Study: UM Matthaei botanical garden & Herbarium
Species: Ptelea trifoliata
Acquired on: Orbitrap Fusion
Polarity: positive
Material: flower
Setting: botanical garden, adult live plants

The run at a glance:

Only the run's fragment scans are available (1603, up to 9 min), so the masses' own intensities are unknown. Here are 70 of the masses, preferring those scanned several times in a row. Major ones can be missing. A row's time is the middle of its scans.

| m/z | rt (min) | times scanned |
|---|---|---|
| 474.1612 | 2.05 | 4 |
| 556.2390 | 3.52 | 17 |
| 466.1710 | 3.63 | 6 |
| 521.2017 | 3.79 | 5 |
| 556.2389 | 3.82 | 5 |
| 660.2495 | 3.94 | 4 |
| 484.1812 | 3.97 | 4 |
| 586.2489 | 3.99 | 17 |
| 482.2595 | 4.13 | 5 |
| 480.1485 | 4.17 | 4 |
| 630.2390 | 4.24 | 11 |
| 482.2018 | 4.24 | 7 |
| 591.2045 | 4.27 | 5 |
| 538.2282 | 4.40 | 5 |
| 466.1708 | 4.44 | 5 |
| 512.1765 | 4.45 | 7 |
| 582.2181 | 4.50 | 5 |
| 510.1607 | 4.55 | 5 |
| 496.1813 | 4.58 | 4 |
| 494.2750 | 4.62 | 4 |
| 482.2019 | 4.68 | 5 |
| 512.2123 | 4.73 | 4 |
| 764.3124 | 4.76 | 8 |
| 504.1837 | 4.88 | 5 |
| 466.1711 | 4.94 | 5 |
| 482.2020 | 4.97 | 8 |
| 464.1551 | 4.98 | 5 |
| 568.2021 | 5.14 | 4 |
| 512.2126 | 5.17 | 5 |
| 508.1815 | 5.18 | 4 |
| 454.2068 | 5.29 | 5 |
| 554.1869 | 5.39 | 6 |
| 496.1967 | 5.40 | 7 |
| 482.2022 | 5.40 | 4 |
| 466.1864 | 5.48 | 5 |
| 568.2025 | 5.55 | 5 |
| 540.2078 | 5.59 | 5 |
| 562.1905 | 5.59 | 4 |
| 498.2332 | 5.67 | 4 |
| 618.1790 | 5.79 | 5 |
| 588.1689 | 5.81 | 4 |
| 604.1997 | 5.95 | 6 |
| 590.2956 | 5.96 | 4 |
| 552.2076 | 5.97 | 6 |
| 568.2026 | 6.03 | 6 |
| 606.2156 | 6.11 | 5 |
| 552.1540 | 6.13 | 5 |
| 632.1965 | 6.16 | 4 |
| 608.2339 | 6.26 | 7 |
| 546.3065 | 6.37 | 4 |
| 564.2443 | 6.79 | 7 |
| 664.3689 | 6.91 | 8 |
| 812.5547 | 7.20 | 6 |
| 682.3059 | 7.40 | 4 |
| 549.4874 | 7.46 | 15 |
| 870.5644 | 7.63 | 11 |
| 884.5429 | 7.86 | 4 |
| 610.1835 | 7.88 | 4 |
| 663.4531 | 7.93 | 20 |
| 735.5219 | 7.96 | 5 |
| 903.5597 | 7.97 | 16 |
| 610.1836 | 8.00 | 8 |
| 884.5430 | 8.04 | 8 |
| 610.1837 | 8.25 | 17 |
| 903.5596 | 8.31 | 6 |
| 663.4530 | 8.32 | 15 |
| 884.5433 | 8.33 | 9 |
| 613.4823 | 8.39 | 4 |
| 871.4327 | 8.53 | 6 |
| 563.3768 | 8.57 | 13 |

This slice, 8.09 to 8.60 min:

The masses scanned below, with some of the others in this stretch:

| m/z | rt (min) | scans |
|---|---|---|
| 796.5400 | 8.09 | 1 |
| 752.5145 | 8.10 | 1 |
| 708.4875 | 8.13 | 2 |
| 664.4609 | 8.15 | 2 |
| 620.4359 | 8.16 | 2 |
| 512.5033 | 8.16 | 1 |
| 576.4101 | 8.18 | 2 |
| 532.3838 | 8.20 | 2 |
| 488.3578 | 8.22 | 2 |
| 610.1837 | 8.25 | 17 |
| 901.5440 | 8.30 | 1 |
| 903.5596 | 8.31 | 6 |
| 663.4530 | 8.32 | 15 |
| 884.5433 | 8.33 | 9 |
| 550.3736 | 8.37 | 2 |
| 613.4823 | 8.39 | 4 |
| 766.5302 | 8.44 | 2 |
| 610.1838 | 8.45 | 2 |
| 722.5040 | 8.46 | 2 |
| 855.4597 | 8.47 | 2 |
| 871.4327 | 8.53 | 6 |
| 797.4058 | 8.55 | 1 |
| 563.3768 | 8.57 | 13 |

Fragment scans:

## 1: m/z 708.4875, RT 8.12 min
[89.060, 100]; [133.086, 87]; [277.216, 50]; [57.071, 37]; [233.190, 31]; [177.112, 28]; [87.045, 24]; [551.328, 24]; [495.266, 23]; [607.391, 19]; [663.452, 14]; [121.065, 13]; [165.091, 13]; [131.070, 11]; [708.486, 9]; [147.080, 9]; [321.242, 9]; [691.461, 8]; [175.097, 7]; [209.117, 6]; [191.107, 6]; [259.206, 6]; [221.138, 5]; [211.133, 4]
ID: Composition C36H70NO12+; not identified further. (p = 0.99).
Peak formulas, by exact mass: 57.071: C4H9+; 87.045: C4H7O2+; 89.060: C4H9O2+; 121.065: C8H9O+; 131.070: C6H11O3+; 133.086: C6H13O3+; 147.080: C10H11O+; 165.091: C10H13O2+; 175.097: C8H15O4+; 177.112: C8H17O4+; 191.107: C12H15O2+; 209.117: C12H17O3+; 211.133: C12H19O3+; 221.138: C10H21O5+; 233.190: C16H25O+; 259.206: C18H27O+; 277.216: C18H29O2+; 321.242: C20H33O3+; 691.461: C36H67O12+ (loss of NH3); 708.486: C36H70NO12+ precursor

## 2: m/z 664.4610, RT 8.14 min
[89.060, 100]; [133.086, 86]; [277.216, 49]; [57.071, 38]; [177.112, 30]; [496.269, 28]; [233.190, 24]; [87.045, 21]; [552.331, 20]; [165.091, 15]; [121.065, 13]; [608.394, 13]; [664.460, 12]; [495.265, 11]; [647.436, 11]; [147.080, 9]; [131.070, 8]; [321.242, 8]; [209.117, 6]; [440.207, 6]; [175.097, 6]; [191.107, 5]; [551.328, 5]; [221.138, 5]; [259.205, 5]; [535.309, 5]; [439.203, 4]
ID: C34H66NO11+; most likely C34H62O11 as [M+NH4]+. No structure assigned. (p = 0.98).
Peak formulas, by exact mass: 57.071: C4H9+; 87.045: C4H7O2+; 89.060: C4H9O2+; 121.065: C8H9O+; 131.070: C6H11O3+; 133.086: C6H13O3+; 147.080: C10H11O+; 165.091: C10H13O2+; 175.097: C8H15O4+; 177.112: C8H17O4+; 191.107: C12H15O2+; 209.117: C12H17O3+; 221.138: C10H21O5+; 233.190: C16H25O+; 259.205: C18H27O+; 277.216: C18H29O2+; 321.242: C20H33O3+; 535.309: C26H47O11+; 647.436: C34H63O11+ (loss of NH3); 664.460: C34H66NO11+ precursor
Chance of each structure for C34H62O11 [M+NH4]+: 0.48 Oxtoxynol-10, CC(C)(C)CC(C)(C)c1ccc(OCCOCCOCCOCCOCCOCCOCCOCCOCCOCCO)cc1; 0.10 CCCCCCCCc1ccc(OCCOCCOCCOCCOCCOCCOCCOCCOCCOCCO)cc1; 0.42 none of these

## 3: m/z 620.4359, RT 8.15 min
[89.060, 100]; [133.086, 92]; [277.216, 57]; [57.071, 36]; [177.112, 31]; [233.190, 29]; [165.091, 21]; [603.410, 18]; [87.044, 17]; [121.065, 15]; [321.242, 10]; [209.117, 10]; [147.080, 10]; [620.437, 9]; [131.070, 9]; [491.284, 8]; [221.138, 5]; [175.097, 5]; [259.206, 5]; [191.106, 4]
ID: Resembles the [M+NH4]+ spectrum of Nonoxynol-9 (CCCCCCCCCc1ccc(OCCOCCOCCOCCOCCOCCOCCOCCOCCO)cc1, m/z 634.4525); the precursor differs by -CH2. Likely C32H58O10, observed as [M+NH4]+. Reads as one CH2 fewer (demethylated form or lower homolog). The scaffold is a hypothesis.
Peak formulas, by exact mass: 57.071: C4H9+; 87.044: C4H7O2+; 89.060: C4H9O2+; 121.065: C8H9O+; 131.070: C6H11O3+; 133.086: C6H13O3+; 147.080: C10H11O+; 165.091: C10H13O2+; 175.097: C8H15O4+; 177.112: C8H17O4+; 191.106: C12H15O2+; 209.117: C12H17O3+; 221.138: C10H21O5+; 233.190: C16H25O+; 259.206: C18H27O+; 277.216: C18H29O2+; 321.242: C20H33O3+; 491.284: C24H43O10+; 603.410: C32H59O10+ (loss of NH3); 620.437: C32H62NO10+ precursor

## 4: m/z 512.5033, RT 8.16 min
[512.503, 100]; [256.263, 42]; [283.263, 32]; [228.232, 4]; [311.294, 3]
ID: Composition C32H66NO3+; not identified further. (p = 0.99).
Peak formulas, by exact mass: 228.232: C14H30NO+; 256.263: C16H34NO+; 283.263: C18H35O2+; 311.294: C20H39O2+; 512.503: C32H66NO3+ precursor

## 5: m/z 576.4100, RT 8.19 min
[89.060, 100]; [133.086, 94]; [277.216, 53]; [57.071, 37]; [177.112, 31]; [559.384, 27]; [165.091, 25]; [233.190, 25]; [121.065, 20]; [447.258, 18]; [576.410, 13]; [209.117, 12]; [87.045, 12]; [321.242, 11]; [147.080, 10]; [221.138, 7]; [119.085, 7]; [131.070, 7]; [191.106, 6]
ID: Tentatively Anapoe-X-114, CC(C)(C)CC(C)(C)c1ccc(OCCOCCOCCOCCOCCOCCOCCOCCO)cc1 (C30H54O9, [M+NH4]+). (p = 0.54).
Peak formulas, by exact mass: 57.071: C4H9+; 87.045: C4H7O2+; 89.060: C4H9O2+; 119.085: C9H11+; 121.065: C8H9O+; 131.070: C6H11O3+; 133.086: C6H13O3+; 147.080: C10H11O+; 165.091: C10H13O2+; 177.112: C8H17O4+; 191.106: C12H15O2+; 209.117: C12H17O3+; 221.138: C10H21O5+; 233.190: C16H25O+; 277.216: C18H29O2+; 447.258: C22H39O9+; 559.384: C30H55O9+ (loss of NH3); 576.410: C30H58NO9+ precursor
Chance of each structure for C30H54O9 [M+NH4]+: 0.54 Anapoe-X-114, CC(C)(C)CC(C)(C)c1ccc(OCCOCCOCCOCCOCCOCCOCCOCCO)cc1; 0.11 CCCCCCCCc1ccc(OCCOCCOCCOCCOCCOCCOCCOCCO)cc1; 0.35 none of these

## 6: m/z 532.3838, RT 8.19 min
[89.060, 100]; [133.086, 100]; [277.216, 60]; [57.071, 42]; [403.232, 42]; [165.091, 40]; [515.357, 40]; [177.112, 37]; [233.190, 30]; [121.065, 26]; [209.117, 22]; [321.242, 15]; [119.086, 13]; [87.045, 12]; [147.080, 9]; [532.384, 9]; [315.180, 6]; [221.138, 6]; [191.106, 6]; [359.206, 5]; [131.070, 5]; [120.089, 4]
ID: [M+NH4]+ of C28H50O8, probably CC(C)(C)CC(C)(C)c1ccc(OCCOCCOCCOCCOCCOCCOCCO)cc1. (p = 0.79). Likely class: Benzene and substituted derivatives.
Peak formulas, by exact mass: 57.071: C4H9+ from *C(C)(C)C; 87.045: C4H7O2+; 119.086: C9H11+; 121.065: C8H9O+; 131.070: C6H11O3+; 147.080: C10H11O+; 165.091: C10H13O2+; 191.106: C12H15O2+; 209.117: C12H17O3+; 233.190: C16H25O+ from *CCOc1ccc(C(C)(C)CC(C)(C)C)cc1; 277.216: C18H29O2+ from *CCOCCOc1ccc(C(C)(C)CC(C)(C)C)cc1; 315.180: C16H27O6+; 359.206: C18H31O7+; 403.232: C20H35O8+ from *c1ccc(OCCOCCOCCOCCOCCOCCOCCO)cc1; 515.357: C28H51O8+ (loss of NH3); 532.384: C28H54NO8+ precursor
Chance of each structure for C28H50O8 [M+NH4]+: 0.79 CC(C)(C)CC(C)(C)c1ccc(OCCOCCOCCOCCOCCOCCOCCO)cc1; 0.21 none of these

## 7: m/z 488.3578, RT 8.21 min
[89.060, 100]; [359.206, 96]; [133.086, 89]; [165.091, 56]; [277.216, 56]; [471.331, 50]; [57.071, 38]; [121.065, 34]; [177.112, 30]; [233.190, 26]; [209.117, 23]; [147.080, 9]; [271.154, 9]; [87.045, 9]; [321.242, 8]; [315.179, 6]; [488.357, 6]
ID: [M+NH4]+ of C26H46O7, probably CC(C)(C)CC(C)(C)c1ccc(OCCOCCOCCOCCOCCOCCO)cc1. (p = 0.78). Likely class: Benzene and substituted derivatives.
Peak formulas, by exact mass: 57.071: C4H9+ from *C(C)(C)C; 87.045: C4H7O2+; 121.065: C8H9O+; 147.080: C10H11O+; 165.091: C10H13O2+; 209.117: C12H17O3+; 233.190: C16H25O+ from *CCOc1ccc(C(C)(C)CC(C)(C)C)cc1; 271.154: C14H23O5+; 315.179: C16H27O6+; 359.206: C18H31O7+ from *c1ccc(OCCOCCOCCOCCOCCOCCO)cc1; 471.331: C26H47O7+ (loss of NH3); 488.357: C26H50NO7+ precursor
Chance of each structure for C26H46O7 [M+NH4]+: 0.78 CC(C)(C)CC(C)(C)c1ccc(OCCOCCOCCOCCOCCOCCO)cc1; 0.22 none of these

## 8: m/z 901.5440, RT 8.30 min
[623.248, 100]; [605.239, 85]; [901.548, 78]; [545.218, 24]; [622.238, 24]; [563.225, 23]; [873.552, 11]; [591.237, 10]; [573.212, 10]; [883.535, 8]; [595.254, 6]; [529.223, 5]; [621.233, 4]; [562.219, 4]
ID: Tentative composition C55H73N4O7+. (p = 0.64).
Peak formulas, by exact mass: 545.218: C33H29N4O4+; 573.212: C34H29N4O5+; 591.237: C37H35O7+; 595.254: C34H35N4O6+; 605.239: C35H33N4O6+; 621.233: C35H33N4O7+; 623.248: C35H35N4O7+; 873.552: C54H73N4O6+ (loss of CO); 883.535: C55H71N4O6+ (loss of H2O); 901.548: C55H73N4O7+ precursor
Chance of each structure for C55H72N4O7 [M+H]+: 0.50 C=CC1=C(C)C2=NC1=CC1=NC(=C(CC)C1=CO)C=c1[nH]c3c(c1C)C(=O)C(O)(C(=O)OC)C=3C1=NC(=C2)C(C)C1CCC(=O)OCC=C(C)CCCC(C)CCCC(C)CCCC(C)C; 0.50 none of these

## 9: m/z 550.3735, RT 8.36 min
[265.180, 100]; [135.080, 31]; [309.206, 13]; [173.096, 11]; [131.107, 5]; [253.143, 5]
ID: Tentatively CCCCOCCOCC(O)COc1ccc(C(C)(C)c2ccc(OCC(O)COCCCC)cc2)cc1 (C31H48O7, [M+NH4]+). (p = 0.65). Likely class: Benzene and substituted derivatives.
Peak formulas, by exact mass: 131.107: C7H15O2+; 135.080: C9H11O+; 173.096: C12H13O+; 253.143: C14H21O4+; 265.180: C16H25O3+; 309.206: C18H29O4+
Chance of each structure for C31H48O7 [M+NH4]+: 0.65 CCCCOCCOCC(O)COc1ccc(C(C)(C)c2ccc(OCC(O)COCCCC)cc2)cc1; 0.03 CC(C)COCCOCC(O)COc1ccc(C(C)(C)c2ccc(OCC(O)COCC(C)C)cc2)cc1 (in silico); 0.32 none of these

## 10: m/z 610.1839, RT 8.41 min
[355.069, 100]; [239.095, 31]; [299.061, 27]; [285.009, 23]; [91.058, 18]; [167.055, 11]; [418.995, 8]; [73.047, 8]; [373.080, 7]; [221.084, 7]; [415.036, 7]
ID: Likely siloxane background ion. (p = 0.95)

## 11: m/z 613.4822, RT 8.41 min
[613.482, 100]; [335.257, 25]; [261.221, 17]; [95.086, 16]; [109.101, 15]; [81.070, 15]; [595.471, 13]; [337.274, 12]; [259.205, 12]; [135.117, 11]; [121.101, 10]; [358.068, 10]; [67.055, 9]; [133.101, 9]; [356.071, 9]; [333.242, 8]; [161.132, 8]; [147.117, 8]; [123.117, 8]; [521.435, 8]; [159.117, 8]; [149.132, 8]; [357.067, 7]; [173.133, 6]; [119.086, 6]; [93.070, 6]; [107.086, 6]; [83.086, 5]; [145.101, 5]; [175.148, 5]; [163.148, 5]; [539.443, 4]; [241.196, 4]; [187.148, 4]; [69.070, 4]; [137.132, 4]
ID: Composition C39H65O5+; not identified further. (p = 1.00). Likely class: Glycerolipids.
Peak formulas, by exact mass: 67.055: C5H7+; 69.070: C5H9+; 81.070: C6H9+; 83.086: C6H11+; 93.070: C7H9+; 95.086: C7H11+; 107.086: C8H11+; 109.101: C8H13+; 119.086: C9H11+; 121.101: C9H13+; 123.117: C9H15+; 133.101: C10H13+; 135.117: C10H15+; 137.132: C10H17+; 145.101: C11H13+; 147.117: C11H15+; 149.132: C11H17+; 159.117: C12H15+; 161.132: C12H17+; 163.148: C12H19+; 173.133: C13H17+; 175.148: C13H19+; 187.148: C14H19+; 241.196: C18H25+; 259.205: C18H27O+; 261.221: C18H29O+; 333.242: C21H33O3+; 335.257: C21H35O3+; 337.274: C21H37O3+; 521.435: C36H57O2+ (loss of C3H8O3); 595.471: C39H63O4+ (loss of H2O); 613.482: C39H65O5+ precursor

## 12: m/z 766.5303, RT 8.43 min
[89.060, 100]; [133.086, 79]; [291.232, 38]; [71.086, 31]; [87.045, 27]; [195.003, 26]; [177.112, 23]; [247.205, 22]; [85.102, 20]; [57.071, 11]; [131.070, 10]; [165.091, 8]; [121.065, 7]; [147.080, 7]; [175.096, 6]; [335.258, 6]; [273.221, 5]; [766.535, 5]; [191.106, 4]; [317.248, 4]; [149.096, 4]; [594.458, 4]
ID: Tentatively CCCCCCCCCc1ccc(OCCOCCOCCOCCOCCOCCOCCOCCOCCOCCOCCOCCO)cc1 or a related isomer (C39H72O13, [M+NH4]+). (p = 0.52).
Peak formulas, by exact mass: 57.071: C4H9+; 71.086: C5H11+; 85.102: C6H13+; 87.045: C4H7O2+; 89.060: C4H9O2+; 121.065: C8H9O+; 131.070: C6H11O3+; 133.086: C6H13O3+; 147.080: C10H11O+; 149.096: C10H13O+; 165.091: C10H13O2+; 175.096: C8H15O4+; 177.112: C8H17O4+; 191.106: C12H15O2+; 247.205: C17H27O+; 273.221: C19H29O+; 291.232: C19H31O2+; 317.248: C21H33O2+; 335.258: C21H35O3+; 594.458: C31H64NO9+; 766.535: C39H76NO13+ precursor
Chance of each structure for C39H72O13 [M+NH4]+: 0.33 CCCCCCCCCc1ccc(OCCOCCOCCOCCOCCOCCOCCOCCOCCOCCOCCOCCO)cc1; 0.04 CCCCCCC(C)(C)c1ccc(OCCOCCOCCOCCOCCOCCOCCOCCOCCOCCOCCOCCO)cc1; 0.63 none of these

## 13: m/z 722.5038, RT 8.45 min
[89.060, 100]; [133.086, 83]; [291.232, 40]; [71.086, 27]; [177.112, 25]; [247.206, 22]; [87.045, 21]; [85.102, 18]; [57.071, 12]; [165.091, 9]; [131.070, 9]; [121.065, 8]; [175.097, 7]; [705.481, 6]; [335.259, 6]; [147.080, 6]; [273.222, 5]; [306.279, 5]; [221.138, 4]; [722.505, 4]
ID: Tentatively CCCCCCCCCc1ccc(OCCOCCOCCOCCOCCOCCOCCOCCOCCOCCOCCO)cc1 or a related isomer (C37H68O12, [M+NH4]+). (p = 0.53). Likely class: Phenol ethers.
Peak formulas, by exact mass: 57.071: C4H9+; 71.086: C5H11+; 85.102: C6H13+; 87.045: C4H7O2+; 89.060: C4H9O2+; 121.065: C8H9O+; 131.070: C6H11O3+; 133.086: C6H13O3+; 147.080: C10H11O+; 165.091: C10H13O2+; 175.097: C8H15O4+; 177.112: C8H17O4+; 221.138: C10H21O5+; 247.206: C17H27O+; 273.222: C19H29O+; 291.232: C19H31O2+; 306.279: C20H36NO+; 335.259: C21H35O3+; 705.481: C37H69O12+ (loss of NH3); 722.505: C37H72NO12+ precursor
Chance of each structure for C37H68O12 [M+NH4]+: 0.37 CCCCCCCCCc1ccc(OCCOCCOCCOCCOCCOCCOCCOCCOCCOCCOCCO)cc1; 0.11 CCCCCCC(C)(C)c1ccc(OCCOCCOCCOCCOCCOCCOCCOCCOCCOCCOCCO)cc1; 0.06 CCC(C)CCC(CC)c1ccc(OCCOCCOCCOCCOCCOCCOCCOCCOCCOCCOCCO)cc1; 0.46 none of these

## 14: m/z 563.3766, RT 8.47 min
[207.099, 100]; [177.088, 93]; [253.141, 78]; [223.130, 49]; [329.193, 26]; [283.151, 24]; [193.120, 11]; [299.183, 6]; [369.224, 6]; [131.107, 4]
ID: Candidate ion formulas, none certain: C27H56NaO10+ 0.28. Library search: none.

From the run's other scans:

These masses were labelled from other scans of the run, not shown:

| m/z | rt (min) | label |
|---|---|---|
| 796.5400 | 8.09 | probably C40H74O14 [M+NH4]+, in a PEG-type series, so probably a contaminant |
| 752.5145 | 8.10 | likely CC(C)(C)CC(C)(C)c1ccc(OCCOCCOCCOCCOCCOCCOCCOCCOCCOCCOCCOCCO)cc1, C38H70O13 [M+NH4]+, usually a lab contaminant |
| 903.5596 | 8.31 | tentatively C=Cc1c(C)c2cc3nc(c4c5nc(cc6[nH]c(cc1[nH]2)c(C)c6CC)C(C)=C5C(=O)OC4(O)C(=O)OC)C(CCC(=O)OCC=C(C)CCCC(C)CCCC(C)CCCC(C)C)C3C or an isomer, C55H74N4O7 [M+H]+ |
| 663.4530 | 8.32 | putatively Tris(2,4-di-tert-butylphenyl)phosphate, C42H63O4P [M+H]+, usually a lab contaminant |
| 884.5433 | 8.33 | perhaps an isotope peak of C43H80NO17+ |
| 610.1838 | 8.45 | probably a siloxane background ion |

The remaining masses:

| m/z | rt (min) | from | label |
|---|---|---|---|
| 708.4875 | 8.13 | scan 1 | C36H70NO12+, in a PEG-type series, so probably a contaminant |
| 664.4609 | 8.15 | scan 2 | probably C34H62O11 [M+NH4]+, in a PEG-type series, so probably a contaminant |
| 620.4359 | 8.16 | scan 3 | probably C32H58O10 [M+NH4]+, in a PEG-type series, so probably a contaminant |
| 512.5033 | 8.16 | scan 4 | C32H66NO3+ |
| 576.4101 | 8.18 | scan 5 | tentatively Anapoe-X-114, C30H54O9 [M+NH4]+, usually a lab contaminant |
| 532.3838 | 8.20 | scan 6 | likely CC(C)(C)CC(C)(C)c1ccc(OCCOCCOCCOCCOCCOCCOCCO)cc1, C28H50O8 [M+NH4]+, usually a lab contaminant |
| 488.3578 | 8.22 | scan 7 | likely CC(C)(C)CC(C)(C)c1ccc(OCCOCCOCCOCCOCCOCCO)cc1, C26H46O7 [M+NH4]+, usually a lab contaminant |
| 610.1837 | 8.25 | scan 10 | probably a siloxane background ion |
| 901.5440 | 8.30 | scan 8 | tentatively C55H73N4O7+ |
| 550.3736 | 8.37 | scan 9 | tentatively CCCCOCCOCC(O)COc1ccc(C(C)(C)c2ccc(OCC(O)COCCCC)cc2)cc1, C31H48O7 [M+NH4]+, usually a lab contaminant |
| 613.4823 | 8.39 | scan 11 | C39H65O5+ |
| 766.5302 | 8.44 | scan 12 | tentatively CCCCCCCCCc1ccc(OCCOCCOCCOCCOCCOCCOCCOCCOCCOCCOCCOCCO)cc1 or an isomer, C39H72O13 [M+NH4]+, usually a lab contaminant |
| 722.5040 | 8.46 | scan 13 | tentatively CCCCCCCCCc1ccc(OCCOCCOCCOCCOCCOCCOCCOCCOCCOCCOCCO)cc1 or an isomer, C37H68O12 [M+NH4]+, usually a lab contaminant |
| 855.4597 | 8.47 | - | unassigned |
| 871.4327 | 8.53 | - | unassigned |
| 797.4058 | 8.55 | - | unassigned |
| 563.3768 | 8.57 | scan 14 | unassigned |